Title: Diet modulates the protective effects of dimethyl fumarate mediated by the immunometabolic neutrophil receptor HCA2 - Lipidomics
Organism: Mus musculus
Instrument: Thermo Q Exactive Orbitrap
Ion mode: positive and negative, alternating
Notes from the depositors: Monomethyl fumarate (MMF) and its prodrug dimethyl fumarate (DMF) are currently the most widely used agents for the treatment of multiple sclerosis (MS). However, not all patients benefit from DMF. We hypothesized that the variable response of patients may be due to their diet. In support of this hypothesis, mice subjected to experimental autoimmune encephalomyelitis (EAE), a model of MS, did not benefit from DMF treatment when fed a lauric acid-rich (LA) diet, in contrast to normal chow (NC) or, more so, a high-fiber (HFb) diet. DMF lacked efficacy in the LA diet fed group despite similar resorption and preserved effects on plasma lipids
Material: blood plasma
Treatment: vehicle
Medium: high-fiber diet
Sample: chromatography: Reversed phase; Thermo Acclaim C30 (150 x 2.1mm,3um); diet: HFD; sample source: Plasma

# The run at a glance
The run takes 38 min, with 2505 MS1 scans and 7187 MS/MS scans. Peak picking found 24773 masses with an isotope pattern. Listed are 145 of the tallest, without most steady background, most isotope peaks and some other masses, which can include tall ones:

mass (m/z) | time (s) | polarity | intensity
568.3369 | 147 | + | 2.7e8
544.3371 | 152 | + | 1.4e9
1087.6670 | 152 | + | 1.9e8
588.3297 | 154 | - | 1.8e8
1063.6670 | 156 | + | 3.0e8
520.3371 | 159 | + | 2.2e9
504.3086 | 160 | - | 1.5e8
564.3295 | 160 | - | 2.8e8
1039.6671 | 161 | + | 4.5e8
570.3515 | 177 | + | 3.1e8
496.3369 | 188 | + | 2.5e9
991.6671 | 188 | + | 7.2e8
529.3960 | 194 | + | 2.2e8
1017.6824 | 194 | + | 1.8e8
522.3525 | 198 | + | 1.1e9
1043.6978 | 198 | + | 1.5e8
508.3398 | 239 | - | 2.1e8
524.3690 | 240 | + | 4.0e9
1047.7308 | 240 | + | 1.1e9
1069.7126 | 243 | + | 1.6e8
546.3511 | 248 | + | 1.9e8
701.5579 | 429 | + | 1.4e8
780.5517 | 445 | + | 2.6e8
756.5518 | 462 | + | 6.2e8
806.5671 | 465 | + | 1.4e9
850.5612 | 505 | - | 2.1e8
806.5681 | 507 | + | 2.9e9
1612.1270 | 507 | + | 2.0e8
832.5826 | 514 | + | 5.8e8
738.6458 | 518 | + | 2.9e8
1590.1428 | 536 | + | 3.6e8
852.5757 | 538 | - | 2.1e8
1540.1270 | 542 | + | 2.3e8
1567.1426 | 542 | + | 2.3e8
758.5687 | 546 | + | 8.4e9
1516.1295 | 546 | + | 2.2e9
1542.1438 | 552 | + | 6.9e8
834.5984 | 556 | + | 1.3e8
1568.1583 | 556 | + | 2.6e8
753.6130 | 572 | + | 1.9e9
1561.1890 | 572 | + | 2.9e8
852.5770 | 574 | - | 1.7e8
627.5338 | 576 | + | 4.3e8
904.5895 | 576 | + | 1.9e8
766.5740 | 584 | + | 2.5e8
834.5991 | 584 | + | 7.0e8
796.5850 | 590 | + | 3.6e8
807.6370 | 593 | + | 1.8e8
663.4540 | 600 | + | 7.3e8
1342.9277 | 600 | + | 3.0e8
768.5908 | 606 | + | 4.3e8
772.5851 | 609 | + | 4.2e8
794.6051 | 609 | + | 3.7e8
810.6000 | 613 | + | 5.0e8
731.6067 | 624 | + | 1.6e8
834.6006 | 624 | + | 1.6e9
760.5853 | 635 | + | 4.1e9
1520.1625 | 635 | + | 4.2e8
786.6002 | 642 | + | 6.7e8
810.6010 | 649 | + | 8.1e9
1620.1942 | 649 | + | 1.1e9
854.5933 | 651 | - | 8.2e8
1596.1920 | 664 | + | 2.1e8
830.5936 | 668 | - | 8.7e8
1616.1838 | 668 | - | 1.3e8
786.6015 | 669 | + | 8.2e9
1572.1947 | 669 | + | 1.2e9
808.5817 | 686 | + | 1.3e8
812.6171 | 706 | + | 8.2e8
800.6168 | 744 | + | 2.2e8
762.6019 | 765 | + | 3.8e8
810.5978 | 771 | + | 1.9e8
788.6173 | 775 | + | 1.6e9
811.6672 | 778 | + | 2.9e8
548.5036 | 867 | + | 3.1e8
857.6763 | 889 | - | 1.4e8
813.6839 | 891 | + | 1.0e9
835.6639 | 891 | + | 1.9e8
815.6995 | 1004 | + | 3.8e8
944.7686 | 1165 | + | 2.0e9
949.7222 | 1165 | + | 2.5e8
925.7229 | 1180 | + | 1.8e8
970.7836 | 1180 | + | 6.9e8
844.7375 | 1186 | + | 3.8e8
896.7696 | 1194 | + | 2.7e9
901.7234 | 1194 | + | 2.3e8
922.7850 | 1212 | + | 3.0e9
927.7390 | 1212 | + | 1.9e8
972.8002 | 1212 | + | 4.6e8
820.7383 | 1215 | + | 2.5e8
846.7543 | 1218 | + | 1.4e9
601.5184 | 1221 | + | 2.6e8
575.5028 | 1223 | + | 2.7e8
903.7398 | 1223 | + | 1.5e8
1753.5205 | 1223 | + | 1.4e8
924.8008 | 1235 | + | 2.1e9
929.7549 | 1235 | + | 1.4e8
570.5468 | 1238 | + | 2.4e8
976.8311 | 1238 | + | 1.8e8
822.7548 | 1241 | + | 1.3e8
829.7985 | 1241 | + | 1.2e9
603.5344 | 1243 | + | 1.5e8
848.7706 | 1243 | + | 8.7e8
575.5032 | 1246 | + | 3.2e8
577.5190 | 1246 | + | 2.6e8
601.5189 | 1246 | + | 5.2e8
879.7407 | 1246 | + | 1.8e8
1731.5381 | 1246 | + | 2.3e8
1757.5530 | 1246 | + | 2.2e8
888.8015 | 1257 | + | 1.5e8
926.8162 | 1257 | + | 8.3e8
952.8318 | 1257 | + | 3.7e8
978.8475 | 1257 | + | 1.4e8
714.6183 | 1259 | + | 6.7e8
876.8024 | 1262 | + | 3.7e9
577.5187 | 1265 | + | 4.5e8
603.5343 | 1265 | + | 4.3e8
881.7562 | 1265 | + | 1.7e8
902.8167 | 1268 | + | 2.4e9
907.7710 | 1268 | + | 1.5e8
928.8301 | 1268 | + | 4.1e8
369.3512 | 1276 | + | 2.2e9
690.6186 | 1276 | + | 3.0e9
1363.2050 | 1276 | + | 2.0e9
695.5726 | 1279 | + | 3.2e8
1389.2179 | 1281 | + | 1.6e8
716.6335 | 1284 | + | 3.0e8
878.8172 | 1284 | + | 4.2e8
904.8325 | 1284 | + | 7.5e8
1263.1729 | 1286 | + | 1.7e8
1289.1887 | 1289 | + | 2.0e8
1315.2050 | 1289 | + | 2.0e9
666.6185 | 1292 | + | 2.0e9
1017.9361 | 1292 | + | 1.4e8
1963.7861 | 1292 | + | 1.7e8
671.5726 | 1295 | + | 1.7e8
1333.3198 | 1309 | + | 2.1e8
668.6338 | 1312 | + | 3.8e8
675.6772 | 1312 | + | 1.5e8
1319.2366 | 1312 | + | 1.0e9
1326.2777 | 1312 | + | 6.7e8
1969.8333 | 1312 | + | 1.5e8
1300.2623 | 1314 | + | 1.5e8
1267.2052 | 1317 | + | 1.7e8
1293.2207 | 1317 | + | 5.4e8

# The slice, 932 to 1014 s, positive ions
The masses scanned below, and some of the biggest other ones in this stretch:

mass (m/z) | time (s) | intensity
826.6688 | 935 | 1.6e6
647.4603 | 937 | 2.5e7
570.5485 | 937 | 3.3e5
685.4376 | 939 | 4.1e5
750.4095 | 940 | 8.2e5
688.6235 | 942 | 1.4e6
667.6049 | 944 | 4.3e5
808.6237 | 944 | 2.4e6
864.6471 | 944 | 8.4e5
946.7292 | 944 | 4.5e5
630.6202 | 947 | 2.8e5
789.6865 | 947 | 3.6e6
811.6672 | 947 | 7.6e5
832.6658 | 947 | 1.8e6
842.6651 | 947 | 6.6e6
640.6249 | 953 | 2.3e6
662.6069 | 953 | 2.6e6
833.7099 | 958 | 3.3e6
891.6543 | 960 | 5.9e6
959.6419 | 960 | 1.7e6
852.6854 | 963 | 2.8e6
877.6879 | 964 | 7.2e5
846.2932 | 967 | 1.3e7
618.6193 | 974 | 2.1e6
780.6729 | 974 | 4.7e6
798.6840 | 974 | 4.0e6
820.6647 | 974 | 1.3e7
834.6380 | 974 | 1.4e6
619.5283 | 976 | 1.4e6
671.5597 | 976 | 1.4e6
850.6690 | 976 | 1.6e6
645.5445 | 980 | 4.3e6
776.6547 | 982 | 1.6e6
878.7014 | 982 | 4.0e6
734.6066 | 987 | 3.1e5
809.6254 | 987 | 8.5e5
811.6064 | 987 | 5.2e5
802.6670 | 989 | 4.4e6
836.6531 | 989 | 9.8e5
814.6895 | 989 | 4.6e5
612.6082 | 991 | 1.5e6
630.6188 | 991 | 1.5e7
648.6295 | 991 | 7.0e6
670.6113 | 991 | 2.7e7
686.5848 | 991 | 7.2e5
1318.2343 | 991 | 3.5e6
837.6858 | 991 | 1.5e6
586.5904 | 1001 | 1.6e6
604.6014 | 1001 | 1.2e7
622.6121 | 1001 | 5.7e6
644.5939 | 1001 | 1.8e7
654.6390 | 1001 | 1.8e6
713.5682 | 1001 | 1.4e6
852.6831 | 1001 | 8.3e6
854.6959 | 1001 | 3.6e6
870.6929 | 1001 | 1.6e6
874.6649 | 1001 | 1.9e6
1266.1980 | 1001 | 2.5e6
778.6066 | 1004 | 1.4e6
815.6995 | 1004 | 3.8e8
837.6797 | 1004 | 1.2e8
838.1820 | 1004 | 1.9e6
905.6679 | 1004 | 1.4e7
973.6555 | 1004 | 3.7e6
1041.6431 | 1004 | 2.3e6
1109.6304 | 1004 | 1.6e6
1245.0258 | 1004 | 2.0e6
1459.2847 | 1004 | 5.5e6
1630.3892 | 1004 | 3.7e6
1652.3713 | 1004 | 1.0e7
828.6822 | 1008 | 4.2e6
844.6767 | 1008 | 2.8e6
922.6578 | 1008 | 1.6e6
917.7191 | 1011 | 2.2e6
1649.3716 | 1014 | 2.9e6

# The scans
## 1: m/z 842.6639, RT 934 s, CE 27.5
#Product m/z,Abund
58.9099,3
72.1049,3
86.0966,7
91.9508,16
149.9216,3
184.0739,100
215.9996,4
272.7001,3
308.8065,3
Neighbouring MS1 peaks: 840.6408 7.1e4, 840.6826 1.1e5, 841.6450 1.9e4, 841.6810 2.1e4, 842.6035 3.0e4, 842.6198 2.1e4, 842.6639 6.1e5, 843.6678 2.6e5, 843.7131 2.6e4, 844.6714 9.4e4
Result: phosphatidylcholine; PC 40:2; C48H92NO8P; [M+H]+.
Fragment ions:
- 86.0966 = C5H12N+
- 184.0739 = C5H15NO4P+

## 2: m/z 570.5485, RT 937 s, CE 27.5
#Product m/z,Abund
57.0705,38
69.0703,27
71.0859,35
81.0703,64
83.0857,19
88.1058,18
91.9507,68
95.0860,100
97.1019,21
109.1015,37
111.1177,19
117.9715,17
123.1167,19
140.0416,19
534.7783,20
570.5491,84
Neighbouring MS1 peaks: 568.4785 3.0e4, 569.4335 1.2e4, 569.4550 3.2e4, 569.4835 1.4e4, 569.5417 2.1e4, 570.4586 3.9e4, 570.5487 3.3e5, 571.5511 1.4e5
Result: By mass alone: 123.1167 C9H15+, 111.1177 C8H15+, 109.1015 C8H13+, 97.1019 C7H13+, 95.0860 C7H11+, 83.0857 C6H11+, 81.0703 C6H9+, 71.0859 C5H11+, 69.0703 C5H9+, 57.0705 C4H9+.

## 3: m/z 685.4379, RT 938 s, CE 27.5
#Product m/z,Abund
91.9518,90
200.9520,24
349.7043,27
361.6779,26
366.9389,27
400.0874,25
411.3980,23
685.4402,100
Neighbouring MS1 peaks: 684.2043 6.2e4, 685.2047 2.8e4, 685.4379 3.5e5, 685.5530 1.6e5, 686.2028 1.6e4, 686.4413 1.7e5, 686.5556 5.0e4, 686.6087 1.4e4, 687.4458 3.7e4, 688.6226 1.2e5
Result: The ion is C42H63NaO4P+. This ion alone may not settle the call. Some main peaks are unassigned, so the spectrum may be mixed.

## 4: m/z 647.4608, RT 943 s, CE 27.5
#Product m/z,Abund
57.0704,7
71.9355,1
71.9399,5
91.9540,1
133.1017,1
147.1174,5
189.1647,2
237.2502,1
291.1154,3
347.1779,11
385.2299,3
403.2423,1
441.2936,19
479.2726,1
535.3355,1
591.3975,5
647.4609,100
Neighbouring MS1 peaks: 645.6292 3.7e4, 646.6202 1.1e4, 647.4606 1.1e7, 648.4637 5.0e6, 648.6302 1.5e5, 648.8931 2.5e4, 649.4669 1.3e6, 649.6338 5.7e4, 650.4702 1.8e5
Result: Tentatively Irgafos 168, CC(C)(C)c1ccc(OP(Oc2ccc(C(C)(C)C)cc2C(C)(C)C)Oc2ccc(C(C)(C)C)cc2C(C)(C)C)c(C(C)(C)C)c1 (C42H63O3P, [M+H]+). (p = 0.60). Class: Benzene and substituted derivatives.
Possible structures for C42H63O3P [M+H]+ (probability):
- Irgafos 168, CC(C)(C)c1ccc(OP(Oc2ccc(C(C)(C)C)cc2C(C)(C)C)Oc2ccc(C(C)(C)C)cc2C(C)(C)C)c(C(C)(C)C)c1 (0.60)
- tris(3,5-ditert-butylphenyl) phosphite, CC(C)(C)c1cc(OP(Oc2cc(C(C)(C)C)cc(C(C)(C)C)c2)Oc2cc(C(C)(C)C)cc(C(C)(C)C)c2)cc(C(C)(C)C)c1 (0.07)
- something else (0.33)
Fragment ions:
- 57.0704 = C4H9+
- 147.1174 = C11H15+
- 189.1647 = C14H21+
- 291.1154 = C16H20O3P+
- 403.2423 = C24H36O3P+
- 479.2726 = C30H40O3P+
- 535.3355 = C34H48O3P+
- 591.3975 = C38H56O3P+
- 647.4609 = C42H64O3P+ precursor

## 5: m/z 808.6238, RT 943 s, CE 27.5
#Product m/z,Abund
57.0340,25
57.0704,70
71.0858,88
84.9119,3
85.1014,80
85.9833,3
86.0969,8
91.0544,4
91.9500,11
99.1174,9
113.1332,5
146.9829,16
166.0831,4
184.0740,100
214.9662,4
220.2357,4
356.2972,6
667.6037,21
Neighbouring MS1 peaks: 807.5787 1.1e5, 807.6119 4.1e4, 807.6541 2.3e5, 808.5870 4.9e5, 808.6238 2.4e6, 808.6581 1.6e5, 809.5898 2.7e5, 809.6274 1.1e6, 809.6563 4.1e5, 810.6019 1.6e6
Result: Precursor loses C2H8NO4P to 667.6037. By mass alone: 113.1332 C8H17+, 99.1174 C7H15+, 86.0969 C5H12N+, 85.1014 C6H13+, 71.0858 C5H11+, 57.0704 C4H9+, 57.0340 C3H5O+.

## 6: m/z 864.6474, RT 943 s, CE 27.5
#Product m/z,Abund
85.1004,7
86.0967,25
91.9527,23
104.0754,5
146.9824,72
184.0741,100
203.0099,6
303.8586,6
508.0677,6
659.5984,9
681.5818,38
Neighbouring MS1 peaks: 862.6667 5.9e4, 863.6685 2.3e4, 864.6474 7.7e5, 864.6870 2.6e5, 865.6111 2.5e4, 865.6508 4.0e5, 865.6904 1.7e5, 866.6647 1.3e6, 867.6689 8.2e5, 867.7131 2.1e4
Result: Comes out with scan 1, and the two masses fit one molecule, C48H92NO8P, as [M+H]+ there and [M+Na]+ here. Without that clue: A weak lead: PC 42:5, C50H90NO8P, [M+H]+. (p = 0.64).
Fragment ions:
- 85.1004 = C6H13+
- 86.0967 = C5H12N+
- 184.0741 = C5H15NO4P+
- 203.0099 = C7H8O5P+
- 659.5984 = C43H79O4+

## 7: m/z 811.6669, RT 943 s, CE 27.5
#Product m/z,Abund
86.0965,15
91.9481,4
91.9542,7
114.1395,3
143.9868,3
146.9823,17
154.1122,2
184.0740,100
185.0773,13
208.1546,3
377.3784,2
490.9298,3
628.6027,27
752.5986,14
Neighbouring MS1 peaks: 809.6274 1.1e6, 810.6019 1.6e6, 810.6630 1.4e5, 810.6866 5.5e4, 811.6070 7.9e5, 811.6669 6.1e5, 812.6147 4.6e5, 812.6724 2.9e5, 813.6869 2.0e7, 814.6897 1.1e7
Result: The ion is C45H93N2NaO6P+. This ion alone may not settle the call. (p = 0.91).
Fragment ions:
- 86.0965 = C5H12N+
- 146.9823 = C2H5NaO4P+
- 752.5986 = C42H84NNaO6P+

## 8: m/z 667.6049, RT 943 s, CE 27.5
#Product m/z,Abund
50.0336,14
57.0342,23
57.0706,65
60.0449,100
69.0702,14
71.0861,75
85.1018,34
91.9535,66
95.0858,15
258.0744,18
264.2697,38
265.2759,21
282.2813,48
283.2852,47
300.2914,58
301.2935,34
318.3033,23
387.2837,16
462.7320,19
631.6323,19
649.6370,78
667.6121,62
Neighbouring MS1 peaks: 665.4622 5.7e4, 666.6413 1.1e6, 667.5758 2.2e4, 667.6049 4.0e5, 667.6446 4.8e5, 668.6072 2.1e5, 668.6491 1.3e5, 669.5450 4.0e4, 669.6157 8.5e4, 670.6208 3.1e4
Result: By mass alone: 95.0858 C7H11+, 85.1018 C6H13+, 71.0861 C5H11+, 69.0702 C5H9+, 60.0449 C2H6NO+, 57.0706 C4H9+, 57.0342 C3H5O+. The spectrum may be mixed.

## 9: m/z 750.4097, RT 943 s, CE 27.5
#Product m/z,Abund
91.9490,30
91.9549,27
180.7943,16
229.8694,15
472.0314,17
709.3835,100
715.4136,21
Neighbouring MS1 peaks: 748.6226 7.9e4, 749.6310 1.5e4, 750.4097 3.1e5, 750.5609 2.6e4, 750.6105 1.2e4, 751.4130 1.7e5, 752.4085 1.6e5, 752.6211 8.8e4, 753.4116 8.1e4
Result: Formula candidates: C46H60N3O2S2+ 0.13.

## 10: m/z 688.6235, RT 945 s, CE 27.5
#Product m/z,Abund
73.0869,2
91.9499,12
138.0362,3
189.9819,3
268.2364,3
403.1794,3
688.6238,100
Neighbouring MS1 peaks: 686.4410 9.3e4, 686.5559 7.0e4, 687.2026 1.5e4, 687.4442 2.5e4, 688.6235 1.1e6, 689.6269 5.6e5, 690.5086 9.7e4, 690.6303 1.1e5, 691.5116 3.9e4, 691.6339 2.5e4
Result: The ion is C42H83NNaO4+. This ion alone may not settle the call.

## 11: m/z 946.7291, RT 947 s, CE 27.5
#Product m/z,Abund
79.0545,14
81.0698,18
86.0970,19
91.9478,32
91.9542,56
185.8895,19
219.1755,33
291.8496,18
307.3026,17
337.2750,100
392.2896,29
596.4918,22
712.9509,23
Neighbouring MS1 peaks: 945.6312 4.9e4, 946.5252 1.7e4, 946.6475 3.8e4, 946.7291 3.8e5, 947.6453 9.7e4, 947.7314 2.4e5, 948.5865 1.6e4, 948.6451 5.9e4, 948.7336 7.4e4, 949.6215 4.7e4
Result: By mass alone: 86.0970 C5H12N+, 81.0698 C6H9+, 79.0545 C6H7+. Often a marker: 86.0970 (leucine or isoleucine immonium); isomers are possible.

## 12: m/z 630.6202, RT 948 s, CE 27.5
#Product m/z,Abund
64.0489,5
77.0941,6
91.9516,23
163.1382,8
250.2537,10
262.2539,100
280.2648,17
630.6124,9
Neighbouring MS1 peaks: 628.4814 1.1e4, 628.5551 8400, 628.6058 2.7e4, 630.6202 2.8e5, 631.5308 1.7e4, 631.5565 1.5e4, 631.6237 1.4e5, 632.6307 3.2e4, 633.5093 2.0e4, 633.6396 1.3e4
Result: Likely formula C42H81NO3 ([M+H-H2O]+, ion C42H80NO2+). (p = 0.97).
Fragment ions:
- 250.2537 = C17H32N+
- 262.2539 = C18H32N+
- 280.2648 = C18H34NO+

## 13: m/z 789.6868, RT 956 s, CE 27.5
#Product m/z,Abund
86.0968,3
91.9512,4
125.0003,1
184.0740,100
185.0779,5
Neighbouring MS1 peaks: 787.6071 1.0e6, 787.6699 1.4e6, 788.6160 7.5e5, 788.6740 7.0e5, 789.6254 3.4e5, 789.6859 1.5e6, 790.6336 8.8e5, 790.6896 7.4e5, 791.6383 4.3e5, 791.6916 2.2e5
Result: Level 3: SM 40:0;O2 | C45H93N2O6P | [M+H]+.
Fragment ions:
- 184.0740 = C5H15NO4P+

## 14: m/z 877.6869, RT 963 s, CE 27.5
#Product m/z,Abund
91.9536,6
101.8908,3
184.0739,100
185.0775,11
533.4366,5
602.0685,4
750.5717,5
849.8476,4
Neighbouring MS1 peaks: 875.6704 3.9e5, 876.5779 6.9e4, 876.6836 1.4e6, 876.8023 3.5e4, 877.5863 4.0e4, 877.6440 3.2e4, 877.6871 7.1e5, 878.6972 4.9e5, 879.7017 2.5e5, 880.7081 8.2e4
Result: Probably PC O-44:6, C52H94NO7P, as [M+H]+. The selected precursor is its M+1 isotope peak. (p = 0.85)

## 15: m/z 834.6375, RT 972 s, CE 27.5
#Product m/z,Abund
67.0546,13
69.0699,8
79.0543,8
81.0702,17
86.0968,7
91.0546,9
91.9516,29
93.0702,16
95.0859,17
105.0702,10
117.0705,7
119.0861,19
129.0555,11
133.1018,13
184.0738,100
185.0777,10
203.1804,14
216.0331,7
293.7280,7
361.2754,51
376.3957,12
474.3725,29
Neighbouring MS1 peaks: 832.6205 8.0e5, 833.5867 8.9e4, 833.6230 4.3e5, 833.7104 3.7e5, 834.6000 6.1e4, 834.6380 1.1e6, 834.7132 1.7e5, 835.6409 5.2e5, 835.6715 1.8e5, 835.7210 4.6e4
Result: The ion is C49H89NO7P+. (p = 0.94). Class: Glycerophospholipids.
Fragment ions:
- 67.0546 = C5H7+
- 69.0699 = C5H9+
- 79.0543 = C6H7+
- 81.0702 = C6H9+
- 86.0968 = C5H12N+
- 91.0546 = C7H7+
- 93.0702 = C7H9+
- 95.0859 = C7H11+
- 105.0702 = C8H9+
- 117.0705 = C9H9+
- 119.0861 = C9H11+
- 129.0555 = C6H9O3+
- 133.1018 = C10H13+
- 184.0738 = C5H15NO4P+
- 203.1804 = C15H23+
- 361.2754 = C23H37O3+
- 376.3957 = C26H50N+
- 474.3725 = C26H53NO4P+

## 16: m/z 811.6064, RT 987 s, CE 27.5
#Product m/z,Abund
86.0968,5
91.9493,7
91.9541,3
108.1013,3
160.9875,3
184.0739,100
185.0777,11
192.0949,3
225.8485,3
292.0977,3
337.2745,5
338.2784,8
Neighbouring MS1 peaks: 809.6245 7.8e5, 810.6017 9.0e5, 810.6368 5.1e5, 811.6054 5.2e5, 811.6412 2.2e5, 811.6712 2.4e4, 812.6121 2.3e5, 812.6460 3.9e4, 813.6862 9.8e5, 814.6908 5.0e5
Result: [M+H]+ of PC 38:4, C46H84NO8P. The selected precursor is its M+1 isotope peak. (p = 0.92)

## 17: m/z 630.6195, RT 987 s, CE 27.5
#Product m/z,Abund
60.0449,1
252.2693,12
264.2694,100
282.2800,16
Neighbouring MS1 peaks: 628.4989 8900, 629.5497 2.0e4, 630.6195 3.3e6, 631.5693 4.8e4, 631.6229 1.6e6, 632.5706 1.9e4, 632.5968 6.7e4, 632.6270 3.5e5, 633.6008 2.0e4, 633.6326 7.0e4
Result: Likely formula C42H81NO3 ([M+H-H2O]+, ion C42H80NO2+). (p = 1.00). Class: Sphingolipids.
Fragment ions:
- 252.2693 = C17H34N+
- 264.2694 = C18H34N+
- 282.2800 = C18H36NO+

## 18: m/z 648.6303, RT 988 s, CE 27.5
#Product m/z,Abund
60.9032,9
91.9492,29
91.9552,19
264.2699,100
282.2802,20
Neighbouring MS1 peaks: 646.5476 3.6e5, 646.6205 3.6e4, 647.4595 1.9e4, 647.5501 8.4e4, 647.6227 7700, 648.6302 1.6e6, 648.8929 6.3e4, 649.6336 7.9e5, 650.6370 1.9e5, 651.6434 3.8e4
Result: Cer 18:1;O2/24:1, C42H81NO3, [M+H]+; ceramide by its class-specific fragments.
Fragment ions:
- 264.2699 = C18H34N+
- 282.2802 = C18H36NO+

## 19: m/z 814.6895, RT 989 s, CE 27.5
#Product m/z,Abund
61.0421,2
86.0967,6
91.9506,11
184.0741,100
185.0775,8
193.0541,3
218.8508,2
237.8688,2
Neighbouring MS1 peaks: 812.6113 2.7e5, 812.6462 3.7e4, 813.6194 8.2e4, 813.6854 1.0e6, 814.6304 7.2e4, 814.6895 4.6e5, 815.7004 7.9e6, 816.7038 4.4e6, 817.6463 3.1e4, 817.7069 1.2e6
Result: Probably SM 42:2;O2, C47H93N2O6P, as [M+H]+. The selected precursor is its M+1 isotope peak. (p = 0.89)

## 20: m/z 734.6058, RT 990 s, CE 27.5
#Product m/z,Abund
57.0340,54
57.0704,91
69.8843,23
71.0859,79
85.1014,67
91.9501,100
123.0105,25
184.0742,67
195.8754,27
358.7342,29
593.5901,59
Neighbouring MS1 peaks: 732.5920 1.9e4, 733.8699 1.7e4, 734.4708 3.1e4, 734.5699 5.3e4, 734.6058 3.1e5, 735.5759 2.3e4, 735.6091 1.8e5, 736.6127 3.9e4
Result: Ion formula probably C41H85NO7P+. (p = 0.83). Class: Glycerophospholipids.
Fragment ions:
- 57.0340 = C3H5O+
- 57.0704 = C4H9+
- 71.0859 = C5H11+
- 85.1014 = C6H13+
- 184.0742 = C5H15NO4P+
- 593.5901 = C39H77O3+

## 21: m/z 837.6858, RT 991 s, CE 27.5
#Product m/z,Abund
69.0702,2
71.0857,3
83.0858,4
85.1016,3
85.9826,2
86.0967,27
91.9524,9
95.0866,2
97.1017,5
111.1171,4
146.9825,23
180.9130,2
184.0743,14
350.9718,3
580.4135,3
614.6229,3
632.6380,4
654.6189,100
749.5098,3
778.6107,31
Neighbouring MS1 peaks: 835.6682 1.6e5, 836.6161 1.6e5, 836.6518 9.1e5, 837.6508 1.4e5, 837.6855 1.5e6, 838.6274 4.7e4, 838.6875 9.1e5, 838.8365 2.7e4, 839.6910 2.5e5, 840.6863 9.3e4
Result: Probably SM 42:1;O2, C47H95N2O6P, as [M+Na]+. (p = 0.82).
Fragment ions:
- 83.0858 = C6H11+
- 86.0967 = C5H12N+
- 97.1017 = C7H13+
- 146.9825 = C2H5NaO4P+
- 778.6107 = C44H86NNaO6P+

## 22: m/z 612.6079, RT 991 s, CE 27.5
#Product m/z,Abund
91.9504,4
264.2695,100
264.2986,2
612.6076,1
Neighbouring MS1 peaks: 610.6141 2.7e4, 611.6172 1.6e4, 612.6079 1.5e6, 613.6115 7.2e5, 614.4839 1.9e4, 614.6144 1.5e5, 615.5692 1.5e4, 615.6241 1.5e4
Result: A weak lead: Cer 42:2;O2, C42H81NO3, [M+H-2H2O]+. This ion alone may not settle the call. (p = 0.56).
Fragment ions:
- 264.2695 = C18H34N+
- 612.6076 = C42H78NO+ precursor

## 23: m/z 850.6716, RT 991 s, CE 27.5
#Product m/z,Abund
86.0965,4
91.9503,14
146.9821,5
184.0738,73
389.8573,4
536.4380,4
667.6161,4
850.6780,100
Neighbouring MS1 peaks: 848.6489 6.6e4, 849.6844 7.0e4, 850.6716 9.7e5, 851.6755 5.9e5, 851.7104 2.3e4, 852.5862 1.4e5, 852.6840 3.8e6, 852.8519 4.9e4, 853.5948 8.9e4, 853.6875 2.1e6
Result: Probably PC O-42:5, C50H92NO7P, as [M+H]+. (p = 0.85).
Fragment ions:
- 86.0965 = C5H12N+
- 184.0738 = C5H15NO4P+
- 850.6780 = C50H93NO7P+ precursor

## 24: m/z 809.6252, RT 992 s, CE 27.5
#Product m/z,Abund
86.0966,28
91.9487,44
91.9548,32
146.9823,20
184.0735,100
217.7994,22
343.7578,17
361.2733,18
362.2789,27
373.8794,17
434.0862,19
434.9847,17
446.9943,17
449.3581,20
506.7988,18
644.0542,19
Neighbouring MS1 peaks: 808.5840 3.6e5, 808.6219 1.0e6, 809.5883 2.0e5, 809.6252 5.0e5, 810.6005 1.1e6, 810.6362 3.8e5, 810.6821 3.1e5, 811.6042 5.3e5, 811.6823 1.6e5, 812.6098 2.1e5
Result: Ion formula probably C47H87NO7P+. The selected precursor is its M+1 isotope peak.

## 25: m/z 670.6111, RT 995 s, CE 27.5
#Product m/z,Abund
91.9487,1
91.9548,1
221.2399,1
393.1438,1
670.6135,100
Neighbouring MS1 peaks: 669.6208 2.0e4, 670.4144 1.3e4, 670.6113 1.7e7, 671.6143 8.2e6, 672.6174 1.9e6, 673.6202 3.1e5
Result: Elutes with scan 18, and the two masses fit one molecule, C42H81NO3, as [M+H]+ there and [M+Na]+ here. So this ion is probably C42H81NNaO3+.

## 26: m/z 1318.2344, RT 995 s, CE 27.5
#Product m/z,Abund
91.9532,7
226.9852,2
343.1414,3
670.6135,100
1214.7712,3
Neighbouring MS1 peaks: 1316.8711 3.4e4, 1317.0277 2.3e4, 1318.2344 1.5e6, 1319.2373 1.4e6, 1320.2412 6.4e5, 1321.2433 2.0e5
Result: Appears at about the same time as scan 18, and the two masses fit one molecule, C42H81NO3, as [M+H]+ there and [2M+Na]+ here. So this ion is probably C84H162N2NaO6+.

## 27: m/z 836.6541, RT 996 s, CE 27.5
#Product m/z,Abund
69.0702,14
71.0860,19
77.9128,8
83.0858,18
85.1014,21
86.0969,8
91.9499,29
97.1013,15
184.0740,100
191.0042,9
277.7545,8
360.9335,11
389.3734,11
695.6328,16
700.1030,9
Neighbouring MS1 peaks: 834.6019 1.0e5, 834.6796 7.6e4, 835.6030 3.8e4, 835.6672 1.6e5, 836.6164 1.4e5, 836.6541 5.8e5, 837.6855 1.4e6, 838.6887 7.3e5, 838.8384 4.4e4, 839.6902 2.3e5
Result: Formula only (level 4): ion C49H91NO7P+; adduct uncertain.
Fragment ions:
- 69.0702 = C5H9+
- 71.0860 = C5H11+
- 83.0858 = C6H11+
- 85.1014 = C6H13+
- 86.0969 = C5H12N+
- 97.1013 = C7H13+
- 184.0740 = C5H15NO4P+
- 695.6328 = C47H83O3+

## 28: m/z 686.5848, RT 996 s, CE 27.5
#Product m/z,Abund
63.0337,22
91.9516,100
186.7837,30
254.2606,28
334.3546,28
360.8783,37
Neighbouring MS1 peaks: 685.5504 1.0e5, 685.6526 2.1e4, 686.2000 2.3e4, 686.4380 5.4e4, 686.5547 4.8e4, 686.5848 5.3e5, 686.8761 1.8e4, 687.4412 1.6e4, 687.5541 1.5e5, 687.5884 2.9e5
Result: Comes out with scan 18, and the two masses fit one molecule, C42H81NO3, as [M+H]+ there and [M+K]+ here. So this ion is probably C42H81KNO3+.

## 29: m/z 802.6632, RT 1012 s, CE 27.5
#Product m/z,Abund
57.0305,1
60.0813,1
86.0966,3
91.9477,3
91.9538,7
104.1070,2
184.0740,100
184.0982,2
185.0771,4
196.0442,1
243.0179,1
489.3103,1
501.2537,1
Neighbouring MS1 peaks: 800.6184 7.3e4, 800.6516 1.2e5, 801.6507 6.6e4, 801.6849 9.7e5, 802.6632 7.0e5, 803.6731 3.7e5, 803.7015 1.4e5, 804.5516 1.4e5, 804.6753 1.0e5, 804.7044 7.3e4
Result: Likely formula C46H92NO7P ([M+H]+, ion C46H93NO7P+). (p = 0.95). Class: Glycerophospholipids.
Fragment ions:
- 184.0740 = C5H15NO4P+

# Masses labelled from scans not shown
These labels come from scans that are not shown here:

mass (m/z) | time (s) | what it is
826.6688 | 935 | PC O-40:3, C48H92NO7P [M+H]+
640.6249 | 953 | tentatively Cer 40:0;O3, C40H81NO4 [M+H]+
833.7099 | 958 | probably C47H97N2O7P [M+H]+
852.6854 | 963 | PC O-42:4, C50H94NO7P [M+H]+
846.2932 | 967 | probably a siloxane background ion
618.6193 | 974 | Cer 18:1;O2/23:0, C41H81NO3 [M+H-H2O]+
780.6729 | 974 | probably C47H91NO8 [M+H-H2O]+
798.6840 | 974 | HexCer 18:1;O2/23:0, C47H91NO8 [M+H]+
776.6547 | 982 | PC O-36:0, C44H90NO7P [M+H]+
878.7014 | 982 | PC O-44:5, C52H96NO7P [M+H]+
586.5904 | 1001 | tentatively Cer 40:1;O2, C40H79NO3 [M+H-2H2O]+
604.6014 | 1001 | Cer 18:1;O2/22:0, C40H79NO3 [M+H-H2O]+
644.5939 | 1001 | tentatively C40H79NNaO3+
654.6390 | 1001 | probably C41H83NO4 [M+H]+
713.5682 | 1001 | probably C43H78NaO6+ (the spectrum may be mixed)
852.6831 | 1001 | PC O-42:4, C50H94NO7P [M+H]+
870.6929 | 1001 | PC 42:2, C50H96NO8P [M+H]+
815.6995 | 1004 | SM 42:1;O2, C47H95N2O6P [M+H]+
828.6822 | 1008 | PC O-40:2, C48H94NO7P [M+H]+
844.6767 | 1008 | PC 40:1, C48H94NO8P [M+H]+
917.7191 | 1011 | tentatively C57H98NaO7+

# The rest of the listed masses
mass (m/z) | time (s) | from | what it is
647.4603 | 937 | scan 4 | tentatively Irgafos 168, C42H63O3P [M+H]+, usually a lab contaminant
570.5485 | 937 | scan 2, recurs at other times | unknown (perhaps background, or a peak's tail)
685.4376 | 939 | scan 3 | probably C42H63NaO4P+ (the spectrum may be mixed)
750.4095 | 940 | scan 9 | unknown
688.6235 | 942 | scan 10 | probably C42H83NNaO4+
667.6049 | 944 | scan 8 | unknown
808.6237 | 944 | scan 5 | unknown
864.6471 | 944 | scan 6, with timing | tentatively PC 42:5, C50H90NO8P [M+H]+, though it may just be [M+Na]+ of the molecule that gives 842.6651 (PC 40:2)
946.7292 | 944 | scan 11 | unknown
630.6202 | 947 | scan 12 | probably C42H81NO3 [M+H-H2O]+
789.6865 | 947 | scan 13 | SM 40:0;O2, C45H93N2O6P [M+H]+
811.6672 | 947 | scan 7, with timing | probably [M+Na]+ of the molecule that gives 789.6865 (SM 40:0;O2)
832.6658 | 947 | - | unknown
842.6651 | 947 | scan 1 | PC 40:2, C48H92NO8P [M+H]+
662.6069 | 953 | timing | probably [M+Na]+ of the molecule that gives 640.6249 (tentatively Cer 40:0;O3)
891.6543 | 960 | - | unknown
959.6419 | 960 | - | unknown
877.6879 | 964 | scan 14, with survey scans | probably an isotope peak of 876.6843
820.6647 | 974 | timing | probably [M+Na]+ of the molecule that gives 798.6840 (HexCer 18:1;O2/23:0)
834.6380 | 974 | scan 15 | C49H89NO7P+
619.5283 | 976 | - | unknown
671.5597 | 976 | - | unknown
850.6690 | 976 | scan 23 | likely PC O-42:5, C50H92NO7P [M+H]+
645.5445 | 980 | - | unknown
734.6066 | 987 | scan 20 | tentatively C41H85NO7P+
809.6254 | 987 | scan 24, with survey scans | probably an isotope peak of 808.6230
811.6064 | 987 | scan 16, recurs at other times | perhaps an isotope peak of C46H85NO8P+ (perhaps background, or a peak's tail)
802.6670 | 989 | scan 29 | probably C46H92NO7P [M+H]+
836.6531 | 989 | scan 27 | C49H91NO7P+
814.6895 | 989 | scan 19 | perhaps an isotope peak of C47H94N2O6P+
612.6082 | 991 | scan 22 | tentatively Cer 42:2;O2, C42H81NO3 [M+H-2H2O]+
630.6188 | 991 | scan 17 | probably C42H81NO3 [M+H-H2O]+
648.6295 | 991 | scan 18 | Cer 18:1;O2/24:1, C42H81NO3 [M+H]+
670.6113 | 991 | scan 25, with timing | probably [M+Na]+ of the molecule that gives 648.6295 (Cer 18:1;O2/24:1)
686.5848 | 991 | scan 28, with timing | probably [M+K]+ of the molecule that gives 648.6295 (Cer 18:1;O2/24:1)
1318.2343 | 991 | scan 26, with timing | probably [2M+Na]+ of the molecule that gives 648.6295 (Cer 18:1;O2/24:1)
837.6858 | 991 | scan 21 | likely SM 42:1;O2, C47H95N2O6P [M+Na]+
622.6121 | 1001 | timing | probably [M+H]+ of the molecule that gives 604.6014 (Cer 18:1;O2/22:0)
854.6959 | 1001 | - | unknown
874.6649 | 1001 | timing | probably [M+Na]+ of the molecule that gives 852.6831 (PC O-42:4)
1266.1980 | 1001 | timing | probably [2M+Na]+ of the molecule that gives 604.6014 (Cer 18:1;O2/22:0)
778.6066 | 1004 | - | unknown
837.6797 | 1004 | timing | probably [M+Na]+ of the molecule that gives 815.6995 (SM 42:1;O2)
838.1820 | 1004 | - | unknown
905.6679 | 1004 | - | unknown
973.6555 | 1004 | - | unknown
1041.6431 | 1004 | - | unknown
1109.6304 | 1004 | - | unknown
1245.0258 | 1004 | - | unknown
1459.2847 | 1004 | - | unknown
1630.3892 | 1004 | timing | probably [2M+H]+ of the molecule that gives 815.6995 (SM 42:1;O2)
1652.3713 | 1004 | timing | probably [2M+Na]+ of the molecule that gives 815.6995 (SM 42:1;O2)
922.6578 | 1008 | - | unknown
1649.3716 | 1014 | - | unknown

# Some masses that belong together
- At 947 s, 2 masses probably come from one molecule, SM 40:0;O2 (C45H93N2O6P): 789.6865 [M+H]+ and 811.6672 [M+Na]+.
- At 953 s, 2 masses probably come from one molecule, tentatively Cer 40:0;O3 (C40H81NO4): 640.6249 [M+H]+ and 662.6069 [M+Na]+.
- At 974 s, 2 masses probably come from one molecule, HexCer 18:1;O2/23:0 (C47H91NO8): 798.6840 [M+H]+ and 820.6647 [M+Na]+.
- At 991 s, 4 masses probably come from one molecule, Cer 18:1;O2/24:1 (C42H81NO3): 648.6295 [M+H]+, 670.6113 [M+Na]+, 686.5848 [M+K]+ and 1318.2343 [2M+Na]+.
- At 1001 s, 2 masses probably come from one molecule, PC O-42:4 (C50H94NO7P): 852.6831 [M+H]+ and 874.6649 [M+Na]+.
- At 1001 s, 3 masses probably come from one molecule, Cer 18:1;O2/22:0 (C40H79NO3): 604.6014 [M+H-H2O]+, 622.6121 [M+H]+ and 1266.1980 [2M+Na]+.
- At 1004 s, 4 masses probably come from one molecule, SM 42:1;O2 (C47H95N2O6P): 815.6995 [M+H]+, 837.6797 [M+Na]+, 1630.3892 [2M+H]+ and 1652.3713 [2M+Na]+.